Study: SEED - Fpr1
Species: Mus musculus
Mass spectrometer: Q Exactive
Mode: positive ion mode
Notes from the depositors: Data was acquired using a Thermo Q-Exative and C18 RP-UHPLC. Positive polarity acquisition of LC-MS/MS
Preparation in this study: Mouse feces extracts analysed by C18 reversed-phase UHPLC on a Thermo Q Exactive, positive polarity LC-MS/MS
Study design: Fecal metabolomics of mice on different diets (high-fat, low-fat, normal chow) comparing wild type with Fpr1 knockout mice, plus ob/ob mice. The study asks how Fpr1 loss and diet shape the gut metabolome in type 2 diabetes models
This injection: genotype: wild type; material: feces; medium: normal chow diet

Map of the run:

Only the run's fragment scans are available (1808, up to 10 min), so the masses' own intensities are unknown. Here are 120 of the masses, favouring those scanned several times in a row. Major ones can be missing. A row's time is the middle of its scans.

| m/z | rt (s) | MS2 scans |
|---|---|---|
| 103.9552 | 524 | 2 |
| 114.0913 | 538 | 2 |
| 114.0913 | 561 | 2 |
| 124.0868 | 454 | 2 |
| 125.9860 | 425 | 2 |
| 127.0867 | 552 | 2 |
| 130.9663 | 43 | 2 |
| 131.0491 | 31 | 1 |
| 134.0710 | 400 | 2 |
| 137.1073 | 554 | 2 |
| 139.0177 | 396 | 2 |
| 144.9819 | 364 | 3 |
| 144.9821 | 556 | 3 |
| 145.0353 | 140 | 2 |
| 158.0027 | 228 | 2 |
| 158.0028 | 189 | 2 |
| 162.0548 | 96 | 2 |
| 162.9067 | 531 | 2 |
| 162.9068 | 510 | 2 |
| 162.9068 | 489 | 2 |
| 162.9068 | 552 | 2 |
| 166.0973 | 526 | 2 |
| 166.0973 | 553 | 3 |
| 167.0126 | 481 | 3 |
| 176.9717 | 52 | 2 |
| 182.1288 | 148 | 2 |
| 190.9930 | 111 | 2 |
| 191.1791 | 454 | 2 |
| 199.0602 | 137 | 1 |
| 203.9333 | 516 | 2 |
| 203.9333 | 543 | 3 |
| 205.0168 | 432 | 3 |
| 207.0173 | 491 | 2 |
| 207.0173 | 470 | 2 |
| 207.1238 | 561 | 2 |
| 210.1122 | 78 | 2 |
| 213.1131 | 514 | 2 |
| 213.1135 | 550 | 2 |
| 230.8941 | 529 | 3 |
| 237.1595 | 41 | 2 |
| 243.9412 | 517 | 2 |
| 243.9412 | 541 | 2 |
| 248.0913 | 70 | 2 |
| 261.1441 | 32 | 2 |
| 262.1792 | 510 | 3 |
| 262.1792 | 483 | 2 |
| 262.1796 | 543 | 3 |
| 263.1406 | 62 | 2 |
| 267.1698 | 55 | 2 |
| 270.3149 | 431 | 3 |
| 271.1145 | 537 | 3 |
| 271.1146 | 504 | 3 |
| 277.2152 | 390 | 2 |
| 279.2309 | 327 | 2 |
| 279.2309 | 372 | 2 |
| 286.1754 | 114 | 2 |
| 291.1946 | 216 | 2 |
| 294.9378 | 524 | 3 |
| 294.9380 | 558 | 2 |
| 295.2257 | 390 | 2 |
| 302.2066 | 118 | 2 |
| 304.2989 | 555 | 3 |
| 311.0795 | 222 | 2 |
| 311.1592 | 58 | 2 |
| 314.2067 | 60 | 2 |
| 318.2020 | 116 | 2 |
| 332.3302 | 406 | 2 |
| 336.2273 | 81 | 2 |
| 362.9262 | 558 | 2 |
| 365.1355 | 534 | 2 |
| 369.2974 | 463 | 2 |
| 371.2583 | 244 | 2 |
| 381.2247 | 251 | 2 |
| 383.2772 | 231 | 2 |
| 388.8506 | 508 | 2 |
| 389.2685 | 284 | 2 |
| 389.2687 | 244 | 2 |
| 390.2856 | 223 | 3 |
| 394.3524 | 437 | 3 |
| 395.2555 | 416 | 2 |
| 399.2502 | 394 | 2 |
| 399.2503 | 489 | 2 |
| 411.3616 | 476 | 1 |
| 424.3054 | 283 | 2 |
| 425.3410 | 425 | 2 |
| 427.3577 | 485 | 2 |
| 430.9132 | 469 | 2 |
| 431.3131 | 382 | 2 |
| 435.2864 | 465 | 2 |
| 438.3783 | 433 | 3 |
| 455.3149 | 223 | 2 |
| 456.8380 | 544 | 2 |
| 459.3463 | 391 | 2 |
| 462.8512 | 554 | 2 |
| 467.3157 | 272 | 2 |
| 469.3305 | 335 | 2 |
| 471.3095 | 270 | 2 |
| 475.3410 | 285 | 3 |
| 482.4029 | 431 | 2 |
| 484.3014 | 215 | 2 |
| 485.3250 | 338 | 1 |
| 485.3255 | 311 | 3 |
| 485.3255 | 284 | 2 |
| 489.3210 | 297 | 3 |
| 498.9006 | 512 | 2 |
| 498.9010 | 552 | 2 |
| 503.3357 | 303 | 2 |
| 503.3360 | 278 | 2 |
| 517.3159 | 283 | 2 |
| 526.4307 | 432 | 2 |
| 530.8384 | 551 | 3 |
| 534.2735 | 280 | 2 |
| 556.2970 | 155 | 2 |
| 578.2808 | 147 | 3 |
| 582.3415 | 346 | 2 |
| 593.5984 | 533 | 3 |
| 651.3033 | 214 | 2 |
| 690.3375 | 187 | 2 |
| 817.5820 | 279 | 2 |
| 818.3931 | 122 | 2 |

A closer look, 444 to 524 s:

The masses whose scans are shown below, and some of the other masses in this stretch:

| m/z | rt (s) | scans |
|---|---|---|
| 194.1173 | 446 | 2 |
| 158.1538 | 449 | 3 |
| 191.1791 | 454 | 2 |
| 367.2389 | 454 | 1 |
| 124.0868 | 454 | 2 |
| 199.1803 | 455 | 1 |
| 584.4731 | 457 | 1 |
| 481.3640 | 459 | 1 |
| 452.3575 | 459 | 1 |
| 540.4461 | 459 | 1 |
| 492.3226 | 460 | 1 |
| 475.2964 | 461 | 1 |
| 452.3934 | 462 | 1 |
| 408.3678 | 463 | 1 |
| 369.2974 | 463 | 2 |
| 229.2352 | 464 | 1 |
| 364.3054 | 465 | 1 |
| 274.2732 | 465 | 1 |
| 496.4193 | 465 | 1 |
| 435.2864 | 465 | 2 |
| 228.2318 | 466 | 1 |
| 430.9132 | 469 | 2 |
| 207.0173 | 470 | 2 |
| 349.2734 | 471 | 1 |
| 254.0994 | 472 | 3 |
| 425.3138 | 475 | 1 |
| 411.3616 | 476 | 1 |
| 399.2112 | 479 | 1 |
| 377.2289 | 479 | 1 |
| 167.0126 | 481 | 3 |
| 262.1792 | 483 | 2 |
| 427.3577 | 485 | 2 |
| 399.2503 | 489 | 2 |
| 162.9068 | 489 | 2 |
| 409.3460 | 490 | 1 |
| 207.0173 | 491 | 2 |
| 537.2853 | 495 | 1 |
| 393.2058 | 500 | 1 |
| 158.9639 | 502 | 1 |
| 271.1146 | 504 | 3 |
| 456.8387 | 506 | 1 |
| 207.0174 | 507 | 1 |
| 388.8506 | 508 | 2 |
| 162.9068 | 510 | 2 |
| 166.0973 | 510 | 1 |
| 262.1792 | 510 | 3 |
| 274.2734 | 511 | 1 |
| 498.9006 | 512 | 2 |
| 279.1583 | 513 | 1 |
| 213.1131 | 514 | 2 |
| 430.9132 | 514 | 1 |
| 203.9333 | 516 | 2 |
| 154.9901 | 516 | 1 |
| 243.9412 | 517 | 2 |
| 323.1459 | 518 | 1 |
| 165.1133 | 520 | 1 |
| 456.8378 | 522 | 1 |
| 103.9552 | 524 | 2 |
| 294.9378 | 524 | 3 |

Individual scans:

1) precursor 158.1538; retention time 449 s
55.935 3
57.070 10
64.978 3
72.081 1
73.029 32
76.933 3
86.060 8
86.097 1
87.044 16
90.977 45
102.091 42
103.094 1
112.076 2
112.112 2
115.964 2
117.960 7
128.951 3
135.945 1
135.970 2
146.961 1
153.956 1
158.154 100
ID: Best ion formula, uncertain: C9H20NO+.

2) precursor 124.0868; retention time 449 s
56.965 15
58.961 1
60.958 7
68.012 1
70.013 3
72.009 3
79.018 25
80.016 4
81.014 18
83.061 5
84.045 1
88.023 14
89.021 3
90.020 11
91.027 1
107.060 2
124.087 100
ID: Best ion formula, uncertain: C6H10N3+.

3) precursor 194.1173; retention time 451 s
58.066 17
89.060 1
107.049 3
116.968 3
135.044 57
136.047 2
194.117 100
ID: Tentatively (4-carboxyphenyl)methyl-trimethylazanium, C[N+](C)(C)Cc1ccc(C(=O)O)cc1 (C11H16NO2, [M]+).
Assigned peaks: 58.066 C3H8N+ | 107.049 C7H7O+ | 135.044 C8H7O2+ | 194.117 C11H16NO2+ (precursor)
Possible structures for C11H16NO2 [M]+ (probability): (4-carboxyphenyl)methyl-trimethylazanium, C[N+](C)(C)Cc1ccc(C(=O)O)cc1: 0.58 | (3-carboxyphenyl)methyl-trimethylazanium, C[N+](C)(C)Cc1cccc(C(=O)O)c1: 0.06 | not listed: 0.36

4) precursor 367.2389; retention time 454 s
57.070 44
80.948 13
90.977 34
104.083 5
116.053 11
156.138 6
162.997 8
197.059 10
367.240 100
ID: Low-mass fragments fit 156.138 C9H18NO+, 57.070 C4H9+. No confident formula. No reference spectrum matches.

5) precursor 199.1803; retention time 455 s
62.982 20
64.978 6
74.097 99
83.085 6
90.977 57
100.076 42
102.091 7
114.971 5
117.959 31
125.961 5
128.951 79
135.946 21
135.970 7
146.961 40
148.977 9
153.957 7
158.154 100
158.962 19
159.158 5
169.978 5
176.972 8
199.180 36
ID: Best ion formula, uncertain: C11H23N2O+.

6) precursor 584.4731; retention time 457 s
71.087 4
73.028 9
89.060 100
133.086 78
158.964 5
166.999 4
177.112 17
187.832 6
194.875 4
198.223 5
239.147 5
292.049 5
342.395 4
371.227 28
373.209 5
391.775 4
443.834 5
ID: [M+NH4]+ of C30H62O9; a weak lead is CCCCCCCCCCCCCCOCCOCCOCCOCCOCCOCCOCCOCCO or something close to it. Likely class: Organooxygen compounds.
Assigned peaks: 73.028 C3H5O2+ | 89.060 C4H9O2+ | 133.086 C6H13O3+ | 177.112 C8H17O4+ | 371.227 C16H35O9+

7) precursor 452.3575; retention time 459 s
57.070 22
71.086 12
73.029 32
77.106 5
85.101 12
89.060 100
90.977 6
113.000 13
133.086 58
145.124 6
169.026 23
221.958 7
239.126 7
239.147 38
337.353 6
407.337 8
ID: Ion C23H50NO7+, likely [M+NH4]+ of C23H46O7; structure open. Likely class: Carboxylic acids and derivatives.
Assigned peaks: 57.070 C4H9+ | 71.086 C5H11+ | 73.029 C3H5O2+ | 85.101 C6H13+ | 89.060 C4H9O2+ | 133.086 C6H13O3+ | 407.337 C22H47O6+
Possible structures for C23H46O7 [M+NH4]+ (probability): CCCCCCCCCCCCOCCOCCOCCOCCOCCOC=O (in silico): 0.09 | C=CCCCCCCCCCOCCOCCOCCOCCOCCOCCO: 0.07 | not listed: 0.84

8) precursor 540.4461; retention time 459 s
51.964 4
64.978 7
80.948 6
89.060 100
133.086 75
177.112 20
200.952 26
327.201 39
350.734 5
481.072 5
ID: [M+NH4]+ of C28H58O8; a weak lead is CCCCCCCCCCCCCCOCCOCCOCCOCCOCCOCCOCCO or something close to it. Likely class: Organooxygen compounds.
Assigned peaks: 327.201 C14H31O8+

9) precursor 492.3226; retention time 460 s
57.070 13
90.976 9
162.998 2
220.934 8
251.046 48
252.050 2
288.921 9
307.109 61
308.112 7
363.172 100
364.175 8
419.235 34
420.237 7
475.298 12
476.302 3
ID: Tentatively bis(2,4-ditert-butylphenyl) hydrogen phosphate, CC(C)(C)c1ccc(OP(=O)(O)Oc2ccc(C(C)(C)C)cc2C(C)(C)C)c(C(C)(C)C)c1 (C28H43O4P, [M+NH4]+). Likely class: Organic phosphoric acids and derivatives.
Assigned peaks: 57.070 C4H9+ | 251.046 C12H12O4P+ | 307.109 C16H20O4P+ | 363.172 C20H28O4P+ | 419.235 C24H36O4P+ | 475.298 C28H44O4P+
Possible structures for C28H43O4P [M+NH4]+ (probability): bis(2,4-ditert-butylphenyl) hydrogen phosphate, CC(C)(C)c1ccc(OP(=O)(O)Oc2ccc(C(C)(C)C)cc2C(C)(C)C)c(C(C)(C)C)c1: 0.64 | bis(2,6-ditert-butylphenyl) hydrogen phosphate, CC(C)(C)c1cccc(C(C)(C)C)c1OP(=O)(O)Oc1c(C(C)(C)C)cccc1C(C)(C)C: 0.04 | bis(3,5-ditert-butylphenyl) hydrogen phosphate, CC(C)(C)c1cc(OP(=O)(O)Oc2cc(C(C)(C)C)cc(C(C)(C)C)c2)cc(C(C)(C)C)c1: 0.03 | not listed: 0.29

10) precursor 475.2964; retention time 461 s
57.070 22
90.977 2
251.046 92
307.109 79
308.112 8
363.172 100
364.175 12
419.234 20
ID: Comes out with scan 9, and together they fit one molecule, C28H43O4P, as [M+NH4]+ there and [M+H]+ here. The ion is then C28H44O4P+.
Assigned peaks: 57.070 C4H9+ | 251.046 C12H12O4P+ | 307.109 C16H20O4P+ | 363.172 C20H28O4P+ | 419.234 C24H36O4P+

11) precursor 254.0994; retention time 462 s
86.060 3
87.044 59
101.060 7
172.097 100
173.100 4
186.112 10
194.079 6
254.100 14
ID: Tentatively 2-[acetyl(2-acetyloxyethyl)amino]ethyl acetate, CC(=O)OCCN(CCOC(C)=O)C(C)=O (C10H17NO5, [M+Na]+). Likely class: Carboxylic acids and derivatives.
Assigned peaks: 87.044 C4H7O2+ | 101.060 C5H9O2+ | 172.097 C8H14NO3+ | 186.112 C9H16NO3+ | 194.079 C8H13NNaO3+ | 254.100 C10H17NNaO5+ (precursor)
Possible structures for C10H17NO5 [M+Na]+ (probability): 2-[acetyl(2-acetyloxyethyl)amino]ethyl acetate, CC(=O)OCCN(CCOC(C)=O)C(C)=O: 0.65 | not listed: 0.35

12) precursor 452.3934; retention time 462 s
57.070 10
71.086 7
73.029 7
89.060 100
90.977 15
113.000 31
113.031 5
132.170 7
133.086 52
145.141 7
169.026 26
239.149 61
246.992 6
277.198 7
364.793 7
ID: Ion C24H54NO6+, likely [M+NH4]+ of C24H50O6; structure open.
Assigned peaks: 57.070 C4H9+ | 71.086 C5H11+ | 73.029 C3H5O2+ | 239.149 C10H23O6+
Possible structures for C24H50O6 [M+NH4]+ (probability): CCCCCCCCCCCCCCOCCOCCOCCOCCOCCO: 0.44 | not listed: 0.56

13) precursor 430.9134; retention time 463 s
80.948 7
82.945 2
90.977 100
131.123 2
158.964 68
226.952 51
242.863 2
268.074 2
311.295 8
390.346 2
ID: Reads as salt cluster ion.

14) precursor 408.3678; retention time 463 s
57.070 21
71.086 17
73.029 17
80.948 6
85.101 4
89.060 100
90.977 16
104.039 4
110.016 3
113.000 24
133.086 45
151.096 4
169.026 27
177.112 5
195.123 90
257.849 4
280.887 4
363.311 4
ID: Best ion formula, uncertain: C22H50NO5+. Likely class: Organooxygen compounds.
Assigned peaks: 57.070 C4H9+ | 71.086 C5H11+ | 73.029 C3H5O2+ | 151.096 C6H15O4+ | 195.123 C8H19O5+ | 363.311 C20H43O5+
Possible structures for C22H46O5 [M+NH4]+ (probability): 2-[2-[2-(2-tetradecoxyethoxy)ethoxy]ethoxy]ethanol, CCCCCCCCCCCCCCOCCOCCOCCOCCO: 0.28 | CCCCCCCCCCCCC(C)OCCOCCOCCOCCO (in silico): 0.03 | not listed: 0.69

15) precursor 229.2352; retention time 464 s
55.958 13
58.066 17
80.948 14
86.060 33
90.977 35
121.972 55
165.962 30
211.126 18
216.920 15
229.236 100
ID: Best ion formula, uncertain: C14H30NO+. What was isolated is the M+1 isotope of that ion.

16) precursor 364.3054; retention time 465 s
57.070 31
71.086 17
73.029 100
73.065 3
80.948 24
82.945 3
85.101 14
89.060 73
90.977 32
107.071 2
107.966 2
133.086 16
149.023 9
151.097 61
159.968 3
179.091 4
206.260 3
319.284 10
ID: [M+NH4]+ of C19H38O5; probably 2-[2-(2-dodecoxyethoxy)ethoxy]ethyl formate, CCCCCCCCCCCCOCCOCCOCCOC=O or a near isomer. Likely class: Carboxylic acids and derivatives.
Assigned peaks: 57.070 C4H9+ | 71.086 C5H11+ | 73.029 C3H5O2+ | 85.101 C6H13+ | 151.097 C6H15O4+ | 179.091 C7H15O5+ | 319.284 C18H39O4+

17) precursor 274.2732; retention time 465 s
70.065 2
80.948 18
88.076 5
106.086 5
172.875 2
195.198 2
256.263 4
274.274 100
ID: Composition C16H36NO2+; not identified further.

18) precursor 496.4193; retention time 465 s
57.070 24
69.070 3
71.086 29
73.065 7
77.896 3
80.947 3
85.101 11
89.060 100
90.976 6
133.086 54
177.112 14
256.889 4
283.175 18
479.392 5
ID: [M+NH4]+ of C26H54O7; a weak lead is 3,6,9,12,15,18-Hexaoxadotriacontan-1-ol, CCCCCCCCCCCCCCOCCOCCOCCOCCOCCOCCO or something close to it. Likely class: Organooxygen compounds.
Assigned peaks: 57.070 C4H9+ | 71.086 C5H11+ | 73.065 C4H9O+ | 85.101 C6H13+ | 283.175 C12H27O7+ | 479.392 C26H55O7+

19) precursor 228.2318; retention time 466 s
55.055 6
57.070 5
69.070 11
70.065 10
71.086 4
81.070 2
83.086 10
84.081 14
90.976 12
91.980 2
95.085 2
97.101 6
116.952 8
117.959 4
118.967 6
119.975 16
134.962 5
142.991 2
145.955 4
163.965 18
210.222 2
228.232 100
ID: Best ion formula, uncertain: C14H30NO+. This scan alone may not settle the call.

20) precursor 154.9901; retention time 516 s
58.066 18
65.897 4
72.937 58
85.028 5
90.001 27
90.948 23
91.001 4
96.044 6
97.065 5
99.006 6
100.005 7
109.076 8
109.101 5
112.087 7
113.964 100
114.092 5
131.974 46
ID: Reads as inorganic or metal-containing ion.

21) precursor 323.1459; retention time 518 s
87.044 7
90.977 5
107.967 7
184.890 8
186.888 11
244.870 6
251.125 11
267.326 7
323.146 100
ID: Best ion formula, uncertain: C15H24NaO6+. Another ion of the same compound would help confirm this.

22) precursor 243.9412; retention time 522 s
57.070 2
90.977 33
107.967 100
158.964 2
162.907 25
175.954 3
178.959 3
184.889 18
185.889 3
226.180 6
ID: Reads as inorganic or metal-containing ion.

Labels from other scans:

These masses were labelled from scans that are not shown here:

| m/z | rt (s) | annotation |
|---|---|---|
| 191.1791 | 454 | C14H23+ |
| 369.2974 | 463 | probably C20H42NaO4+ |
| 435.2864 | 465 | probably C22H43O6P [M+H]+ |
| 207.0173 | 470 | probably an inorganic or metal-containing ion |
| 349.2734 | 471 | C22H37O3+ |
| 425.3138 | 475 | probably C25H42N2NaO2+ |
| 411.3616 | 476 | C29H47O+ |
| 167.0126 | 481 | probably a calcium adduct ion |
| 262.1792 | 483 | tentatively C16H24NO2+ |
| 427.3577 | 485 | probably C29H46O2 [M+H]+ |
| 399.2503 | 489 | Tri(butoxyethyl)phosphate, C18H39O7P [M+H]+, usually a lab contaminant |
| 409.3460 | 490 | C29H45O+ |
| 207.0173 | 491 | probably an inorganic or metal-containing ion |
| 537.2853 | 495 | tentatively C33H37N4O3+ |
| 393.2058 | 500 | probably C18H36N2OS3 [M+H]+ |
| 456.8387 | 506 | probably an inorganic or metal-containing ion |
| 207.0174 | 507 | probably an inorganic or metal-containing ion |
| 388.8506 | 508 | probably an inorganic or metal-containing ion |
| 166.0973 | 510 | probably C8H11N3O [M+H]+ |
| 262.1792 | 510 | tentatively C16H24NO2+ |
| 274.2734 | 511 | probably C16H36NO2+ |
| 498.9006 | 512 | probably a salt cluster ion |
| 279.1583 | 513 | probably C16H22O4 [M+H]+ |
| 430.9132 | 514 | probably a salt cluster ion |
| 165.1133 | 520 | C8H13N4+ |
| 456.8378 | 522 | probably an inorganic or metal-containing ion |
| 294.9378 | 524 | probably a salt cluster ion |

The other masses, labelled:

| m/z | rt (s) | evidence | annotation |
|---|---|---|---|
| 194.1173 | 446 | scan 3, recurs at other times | tentatively (4-carboxyphenyl)methyl-trimethylazanium, C11H16NO2 [M]+, usually a lab contaminant (perhaps background, or a peak's tail) |
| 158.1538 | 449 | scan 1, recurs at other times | tentatively C9H20NO+ (perhaps background, or a peak's tail) |
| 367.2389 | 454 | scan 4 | unknown |
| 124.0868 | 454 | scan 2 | tentatively C6H10N3+ |
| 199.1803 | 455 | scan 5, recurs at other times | tentatively C11H23N2O+ (perhaps background, or a peak's tail) |
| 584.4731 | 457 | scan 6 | tentatively CCCCCCCCCCCCCCOCCOCCOCCOCCOCCOCCOCCOCCO or an isomer, C30H62O9 [M+NH4]+, usually a lab contaminant |
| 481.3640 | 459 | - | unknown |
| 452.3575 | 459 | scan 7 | probably C23H46O7 [M+NH4]+ |
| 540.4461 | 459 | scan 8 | tentatively CCCCCCCCCCCCCCOCCOCCOCCOCCOCCOCCOCCO or an isomer, C28H58O8 [M+NH4]+, usually a lab contaminant |
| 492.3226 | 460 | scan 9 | tentatively bis(2,4-ditert-butylphenyl) hydrogen phosphate, C28H43O4P [M+NH4]+, usually a lab contaminant |
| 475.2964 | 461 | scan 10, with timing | probably [M+H]+ of the molecule that gives 492.3226 (C28H43O4P), usually a lab contaminant |
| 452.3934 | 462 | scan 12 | probably C24H50O6 [M+NH4]+, in a PEG-type series, so probably a contaminant |
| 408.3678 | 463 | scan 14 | tentatively C22H50NO5+, in a PEG-type series, so probably a contaminant |
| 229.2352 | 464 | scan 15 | perhaps an isotope peak of C14H30NO+ |
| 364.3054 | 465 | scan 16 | likely 2-[2-(2-dodecoxyethoxy)ethoxy]ethyl formate or an isomer, C19H38O5 [M+NH4]+, usually a lab contaminant |
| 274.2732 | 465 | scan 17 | probably C16H36NO2+ |
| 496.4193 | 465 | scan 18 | tentatively 3,6,9,12,15,18-Hexaoxadotriacontan-1-ol or an isomer, C26H54O7 [M+NH4]+, usually a lab contaminant |
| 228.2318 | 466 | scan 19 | tentatively C14H30NO+ |
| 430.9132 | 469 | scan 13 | probably a salt cluster ion |
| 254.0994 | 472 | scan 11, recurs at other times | tentatively 2-[acetyl(2-acetyloxyethyl)amino]ethyl acetate, C10H17NO5 [M+Na]+, usually a lab contaminant (perhaps background, or a peak's tail) |
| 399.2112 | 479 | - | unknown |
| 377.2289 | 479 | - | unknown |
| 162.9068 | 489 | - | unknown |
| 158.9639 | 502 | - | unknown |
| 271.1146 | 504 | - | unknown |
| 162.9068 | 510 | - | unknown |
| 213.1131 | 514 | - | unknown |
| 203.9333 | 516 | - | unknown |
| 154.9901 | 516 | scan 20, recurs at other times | probably an inorganic or metal-containing ion (perhaps background, or a peak's tail) |
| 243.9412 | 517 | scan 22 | probably an inorganic or metal-containing ion |
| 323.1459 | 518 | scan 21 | tentatively C15H24NaO6+ |
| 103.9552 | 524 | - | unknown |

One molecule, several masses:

- At 460 s, 2 masses probably come from one molecule, tentatively bis(2,4-ditert-butylphenyl) hydrogen phosphate (C28H43O4P), usually a lab contaminant: 492.3226 [M+NH4]+ and 475.2964 [M+H]+.